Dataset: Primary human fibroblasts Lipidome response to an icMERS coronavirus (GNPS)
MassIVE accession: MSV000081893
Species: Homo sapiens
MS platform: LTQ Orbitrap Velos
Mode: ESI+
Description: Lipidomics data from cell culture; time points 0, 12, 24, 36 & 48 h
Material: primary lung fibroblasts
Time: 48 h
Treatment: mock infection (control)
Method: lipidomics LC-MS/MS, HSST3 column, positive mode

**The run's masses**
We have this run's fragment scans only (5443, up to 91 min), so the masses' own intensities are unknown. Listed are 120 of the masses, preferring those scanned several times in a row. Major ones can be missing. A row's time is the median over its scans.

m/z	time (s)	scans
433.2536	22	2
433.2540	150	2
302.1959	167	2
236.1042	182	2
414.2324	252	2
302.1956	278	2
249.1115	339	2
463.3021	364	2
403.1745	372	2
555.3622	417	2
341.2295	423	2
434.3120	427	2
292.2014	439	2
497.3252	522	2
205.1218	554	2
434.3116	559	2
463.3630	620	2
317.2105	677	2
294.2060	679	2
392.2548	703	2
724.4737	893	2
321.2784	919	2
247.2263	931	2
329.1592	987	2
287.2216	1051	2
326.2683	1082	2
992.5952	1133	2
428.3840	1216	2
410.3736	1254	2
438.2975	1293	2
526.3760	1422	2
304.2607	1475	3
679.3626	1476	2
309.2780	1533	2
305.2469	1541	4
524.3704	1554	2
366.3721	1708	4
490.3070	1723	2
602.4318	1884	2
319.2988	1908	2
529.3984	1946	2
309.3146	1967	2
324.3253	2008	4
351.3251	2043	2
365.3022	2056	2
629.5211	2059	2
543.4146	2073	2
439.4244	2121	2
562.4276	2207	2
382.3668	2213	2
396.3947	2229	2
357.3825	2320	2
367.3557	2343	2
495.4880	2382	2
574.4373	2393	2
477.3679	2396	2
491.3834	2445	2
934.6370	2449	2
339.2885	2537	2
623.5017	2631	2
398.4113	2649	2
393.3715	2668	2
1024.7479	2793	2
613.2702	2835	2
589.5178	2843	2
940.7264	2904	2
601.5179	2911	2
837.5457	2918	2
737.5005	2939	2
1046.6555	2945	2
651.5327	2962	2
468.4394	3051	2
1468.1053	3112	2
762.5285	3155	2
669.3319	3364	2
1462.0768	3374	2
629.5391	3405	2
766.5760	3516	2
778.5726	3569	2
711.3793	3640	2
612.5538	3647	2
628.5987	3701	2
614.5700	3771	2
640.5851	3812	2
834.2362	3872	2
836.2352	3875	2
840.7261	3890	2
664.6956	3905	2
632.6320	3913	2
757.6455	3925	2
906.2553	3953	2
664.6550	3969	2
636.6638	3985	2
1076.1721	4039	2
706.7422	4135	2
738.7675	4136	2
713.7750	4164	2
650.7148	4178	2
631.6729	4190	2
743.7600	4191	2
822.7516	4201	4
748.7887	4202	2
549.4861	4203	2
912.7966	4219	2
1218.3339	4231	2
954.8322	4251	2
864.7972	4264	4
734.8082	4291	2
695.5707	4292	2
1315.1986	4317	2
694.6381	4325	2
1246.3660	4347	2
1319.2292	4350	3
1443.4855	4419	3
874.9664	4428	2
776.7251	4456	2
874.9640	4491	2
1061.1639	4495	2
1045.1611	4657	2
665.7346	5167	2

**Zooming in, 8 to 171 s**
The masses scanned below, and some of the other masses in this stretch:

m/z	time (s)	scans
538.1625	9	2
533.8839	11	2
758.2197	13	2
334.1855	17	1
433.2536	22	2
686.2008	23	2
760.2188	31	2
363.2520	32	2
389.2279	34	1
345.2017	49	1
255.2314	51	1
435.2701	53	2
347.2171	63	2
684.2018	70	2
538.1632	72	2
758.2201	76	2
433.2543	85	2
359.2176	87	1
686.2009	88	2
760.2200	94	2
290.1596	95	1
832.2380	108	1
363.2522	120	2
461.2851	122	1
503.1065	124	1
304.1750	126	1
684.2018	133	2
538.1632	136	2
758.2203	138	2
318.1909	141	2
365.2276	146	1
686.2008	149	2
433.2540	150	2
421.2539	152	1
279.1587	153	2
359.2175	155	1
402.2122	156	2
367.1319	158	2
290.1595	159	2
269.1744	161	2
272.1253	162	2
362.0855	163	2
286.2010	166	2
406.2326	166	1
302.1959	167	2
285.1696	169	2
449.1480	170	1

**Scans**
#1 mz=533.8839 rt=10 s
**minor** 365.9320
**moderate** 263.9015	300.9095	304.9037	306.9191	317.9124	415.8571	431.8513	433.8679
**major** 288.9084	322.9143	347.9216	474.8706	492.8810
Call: Likely inorganic or metal-containing ion.

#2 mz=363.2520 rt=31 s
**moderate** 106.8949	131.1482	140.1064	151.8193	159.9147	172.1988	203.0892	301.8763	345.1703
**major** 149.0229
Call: Tentatively Diheptyl phthalate, CCCCCCCOC(=O)c1ccccc1C(=O)OCCCCCCC or a related isomer (C22H34O4, [M+H]+). Likely class: Benzene and substituted derivatives.
Fragment ions:
149.0229 = C8H5O3+
Ranked candidates for C22H34O4 [M+H]+:
35% Diheptyl phthalate, CCCCCCCOC(=O)c1ccccc1C(=O)OCCCCCCC
5% Diisoheptyl phthalate, CC(C)CCCCOC(=O)c1ccccc1C(=O)OCCCCC(C)C
60% something else

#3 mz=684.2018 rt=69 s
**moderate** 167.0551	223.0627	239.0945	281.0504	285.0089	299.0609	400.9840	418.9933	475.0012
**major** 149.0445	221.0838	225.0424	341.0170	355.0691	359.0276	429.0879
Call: Likely siloxane background ion.

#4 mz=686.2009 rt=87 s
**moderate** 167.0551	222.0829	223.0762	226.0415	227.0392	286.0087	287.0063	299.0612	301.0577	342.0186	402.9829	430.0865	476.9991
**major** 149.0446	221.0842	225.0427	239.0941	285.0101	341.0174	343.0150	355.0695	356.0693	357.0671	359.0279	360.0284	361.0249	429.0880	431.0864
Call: Likely siloxane background ion.

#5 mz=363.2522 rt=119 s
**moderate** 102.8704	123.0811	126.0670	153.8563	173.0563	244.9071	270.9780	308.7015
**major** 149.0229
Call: Tentatively Diheptyl phthalate, CCCCCCCOC(=O)c1ccccc1C(=O)OCCCCCCC or a related isomer (C22H34O4, [M+H]+). Likely class: Benzene and substituted derivatives.
Fragment ions:
149.0229 = C8H5O3+
123.0811 = C8H11O+
Ranked candidates for C22H34O4 [M+H]+:
35% Diheptyl phthalate, CCCCCCCOC(=O)c1ccccc1C(=O)OCCCCCCC
5% Diisoheptyl phthalate, CC(C)CCCCOC(=O)c1ccccc1C(=O)OCCCCC(C)C
60% something else

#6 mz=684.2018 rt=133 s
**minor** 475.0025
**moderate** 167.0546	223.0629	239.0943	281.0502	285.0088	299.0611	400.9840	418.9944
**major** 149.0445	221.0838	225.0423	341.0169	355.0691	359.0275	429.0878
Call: Likely siloxane background ion.

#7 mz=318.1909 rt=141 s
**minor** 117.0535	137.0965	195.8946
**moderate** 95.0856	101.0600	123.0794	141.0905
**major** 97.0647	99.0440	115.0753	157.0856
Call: Likely formula C15H24O6 ([M+NH4]+, ion C15H28NO6+).
Fragment ions:
157.0856 = C8H13O3+
141.0905 = C8H13O2+
137.0965 = C9H13O+
123.0794 = C8H11O+
117.0535 = C5H9O3+
115.0753 = C6H11O2+
101.0600 = C5H9O2+
99.0440 = C5H7O2+
97.0647 = C6H9O+
95.0856 = C7H11+

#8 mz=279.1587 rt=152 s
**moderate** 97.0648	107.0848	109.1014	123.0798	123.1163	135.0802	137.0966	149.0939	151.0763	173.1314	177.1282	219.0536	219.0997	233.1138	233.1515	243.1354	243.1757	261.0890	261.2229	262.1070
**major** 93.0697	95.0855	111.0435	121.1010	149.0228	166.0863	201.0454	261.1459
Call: Likely formula C16H22O4 ([M+H]+, ion C16H23O4+).
Fragment ions:
177.1282 = C12H17O+
173.1314 = C13H17+
149.0228 = C8H5O3+
137.0966 = C9H13O+
135.0802 = C9H11O+
123.1163 = C9H15+
123.0798 = C8H11O+
121.1010 = C9H13+
111.0435 = C6H7O2+
109.1014 = C8H13+
107.0848 = C8H11+
97.0648 = C6H9O+
95.0855 = C7H11+
93.0697 = C7H9+

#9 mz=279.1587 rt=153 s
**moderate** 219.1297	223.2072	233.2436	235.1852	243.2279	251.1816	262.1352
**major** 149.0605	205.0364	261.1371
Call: Composition C16H23O4+; not identified further. A better scan would help confirm this. Some main peaks are unassigned, so the spectrum may be mixed.

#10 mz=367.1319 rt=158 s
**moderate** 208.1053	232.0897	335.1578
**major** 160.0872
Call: Tentatively COC(=O)C(NC(=O)Cc1ccccc1)C1NC(C(=O)O)C(C)(C)S1 (C17H22N2O5S, [M+H]+). A better scan would help confirm this.
Fragment ions:
335.1578 = C17H23N2O5+ (loss of S)
160.0872 = C11H12O+•
Ranked candidates for C17H22N2O5S [M+H]+:
67% COC(=O)C(NC(=O)Cc1ccccc1)C1NC(C(=O)O)C(C)(C)S1
33% something else

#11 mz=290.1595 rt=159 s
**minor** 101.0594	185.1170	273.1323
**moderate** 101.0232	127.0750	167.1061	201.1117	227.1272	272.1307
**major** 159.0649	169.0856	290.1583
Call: Likely formula C13H20O6 ([M+NH4]+, ion C13H24NO6+).
Fragment ions:
290.1583 = precursor
273.1323 = C13H21O6+ (loss of NH3)
227.1272 = C12H19O4+ (loss of CH5NO2)
201.1117 = C10H17O4+ (loss of C3H7NO2)
185.1170 = C10H17O3+
169.0856 = C9H13O3+
167.1061 = C10H15O2+
159.0649 = C7H11O4+
127.0750 = C7H11O2+
101.0594 = C5H9O2+
101.0232 = C4H5O3+

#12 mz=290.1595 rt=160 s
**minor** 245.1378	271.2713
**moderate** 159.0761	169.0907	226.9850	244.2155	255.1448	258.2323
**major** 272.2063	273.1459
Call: Composition C13H24NO6+; not identified further. A better scan would help confirm this. Some main peaks are unassigned, so the spectrum may be mixed.

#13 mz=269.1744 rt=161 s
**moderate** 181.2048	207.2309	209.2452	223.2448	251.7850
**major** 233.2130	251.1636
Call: Best ion formula, uncertain: C15H25O4+.
Fragment ions:
251.1636 = C15H23O3+ (loss of H2O)

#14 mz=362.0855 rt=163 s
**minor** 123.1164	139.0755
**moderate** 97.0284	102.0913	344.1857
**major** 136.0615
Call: Not annotated.

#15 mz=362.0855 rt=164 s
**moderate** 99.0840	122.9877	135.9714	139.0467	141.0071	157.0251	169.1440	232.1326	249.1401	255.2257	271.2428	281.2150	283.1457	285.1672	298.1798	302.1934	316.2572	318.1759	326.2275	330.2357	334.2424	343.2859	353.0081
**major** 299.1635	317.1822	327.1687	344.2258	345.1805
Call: Unknown.

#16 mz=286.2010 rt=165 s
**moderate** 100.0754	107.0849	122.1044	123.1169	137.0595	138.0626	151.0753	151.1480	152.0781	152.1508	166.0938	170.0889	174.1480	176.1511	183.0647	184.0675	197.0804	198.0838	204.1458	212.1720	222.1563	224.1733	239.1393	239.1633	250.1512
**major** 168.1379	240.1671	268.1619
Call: Best ion formula, uncertain: C15H28NO4+. A better scan would help confirm this.

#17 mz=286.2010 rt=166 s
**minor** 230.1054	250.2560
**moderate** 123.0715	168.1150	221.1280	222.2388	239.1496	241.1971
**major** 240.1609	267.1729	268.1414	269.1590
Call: Best ion formula, uncertain: C15H28NO4+. A better scan would help confirm this. Some main peaks are unassigned, so the spectrum may be mixed.

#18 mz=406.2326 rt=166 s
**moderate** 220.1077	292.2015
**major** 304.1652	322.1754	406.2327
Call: Candidate ion formulas, none certain: C21H32N3O5+, score 0.61. The first would be C21H31N3O5 as [M+H]+. Assuming C21H32N3O5+: peaks explained: 322.1754 C16H24N3O4+, 304.1652 C16H22N3O3+, 292.2015 C16H26N3O2+, 220.1077 C11H14N3O2+.

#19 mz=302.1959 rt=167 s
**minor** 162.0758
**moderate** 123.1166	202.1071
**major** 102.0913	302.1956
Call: Tentatively CC1(C)CC(OC(=O)CCC(=O)O)CC(C)(C)N1CCO or a related isomer (C15H27NO5, [M+H]+).
Fragment ions:
302.1956 = precursor
202.1071 = C9H16NO4+
162.0758 = C6H12NO4+
123.1166 = C9H15+
102.0913 = C5H12NO+

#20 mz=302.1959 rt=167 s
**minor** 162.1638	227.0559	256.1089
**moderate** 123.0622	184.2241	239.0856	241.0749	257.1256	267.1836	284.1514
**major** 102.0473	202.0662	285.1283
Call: Composition C15H28NO5+; not identified further. A better scan would help confirm this. Some main peaks are unassigned, so the spectrum may be mixed.

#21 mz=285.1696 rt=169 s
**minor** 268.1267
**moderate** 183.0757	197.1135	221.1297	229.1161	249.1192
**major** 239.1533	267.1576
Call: Tentatively Dihydroartemisinin, CC1CCC2C(C)C(O)OC3OC4(C)CCC1C32OO4 (C15H24O5, [M+H]+).
Fragment ions:
267.1576 = C15H23O4+ (loss of H2O)
Ranked candidates for C15H24O5 [M+H]+:
58% Dihydroartemisinin, CC1CCC2C(C)C(O)OC3OC4(C)CCC1C32OO4
42% something else

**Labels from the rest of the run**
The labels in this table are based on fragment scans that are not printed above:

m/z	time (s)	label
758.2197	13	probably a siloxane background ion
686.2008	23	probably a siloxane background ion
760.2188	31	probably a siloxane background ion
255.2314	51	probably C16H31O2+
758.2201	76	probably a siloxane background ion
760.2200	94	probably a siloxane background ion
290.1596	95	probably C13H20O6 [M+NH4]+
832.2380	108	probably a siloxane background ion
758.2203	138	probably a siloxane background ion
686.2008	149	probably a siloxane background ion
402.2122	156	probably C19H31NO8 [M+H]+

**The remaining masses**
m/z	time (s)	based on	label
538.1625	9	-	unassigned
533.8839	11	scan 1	probably an inorganic or metal-containing ion
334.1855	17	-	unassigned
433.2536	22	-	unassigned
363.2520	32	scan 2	tentatively Diheptyl phthalate or an isomer, C22H34O4 [M+H]+, usually a lab contaminant
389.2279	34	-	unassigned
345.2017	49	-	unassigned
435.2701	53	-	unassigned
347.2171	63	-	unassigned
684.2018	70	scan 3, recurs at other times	probably a siloxane background ion (perhaps background, or a peak's tail)
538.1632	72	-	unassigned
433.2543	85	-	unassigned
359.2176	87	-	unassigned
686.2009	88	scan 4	probably a siloxane background ion
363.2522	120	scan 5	tentatively Diheptyl phthalate or an isomer, C22H34O4 [M+H]+, usually a lab contaminant
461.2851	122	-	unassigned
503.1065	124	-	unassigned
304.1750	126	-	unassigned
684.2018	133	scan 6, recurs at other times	probably a siloxane background ion (perhaps background, or a peak's tail)
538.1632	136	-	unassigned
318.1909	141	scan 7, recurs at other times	probably C15H24O6 [M+NH4]+ (perhaps background, or a peak's tail)
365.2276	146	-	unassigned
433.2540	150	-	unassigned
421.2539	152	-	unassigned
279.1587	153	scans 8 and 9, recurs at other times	probably C16H22O4 [M+H]+ (perhaps background, or a peak's tail)
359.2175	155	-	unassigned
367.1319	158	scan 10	tentatively COC(=O)C(NC(=O)Cc1ccccc1)C1NC(C(=O)O)C(C)(C)S1, C17H22N2O5S [M+H]+
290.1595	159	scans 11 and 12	probably C13H20O6 [M+NH4]+
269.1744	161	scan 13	tentatively C15H25O4+
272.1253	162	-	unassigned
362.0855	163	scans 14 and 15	unassigned
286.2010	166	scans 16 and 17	tentatively C15H28NO4+
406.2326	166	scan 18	unassigned
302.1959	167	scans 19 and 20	tentatively CC1(C)CC(OC(=O)CCC(=O)O)CC(C)(C)N1CCO or an isomer, C15H27NO5 [M+H]+, usually a lab contaminant
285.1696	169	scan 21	tentatively Dihydroartemisinin, C15H24O5 [M+H]+
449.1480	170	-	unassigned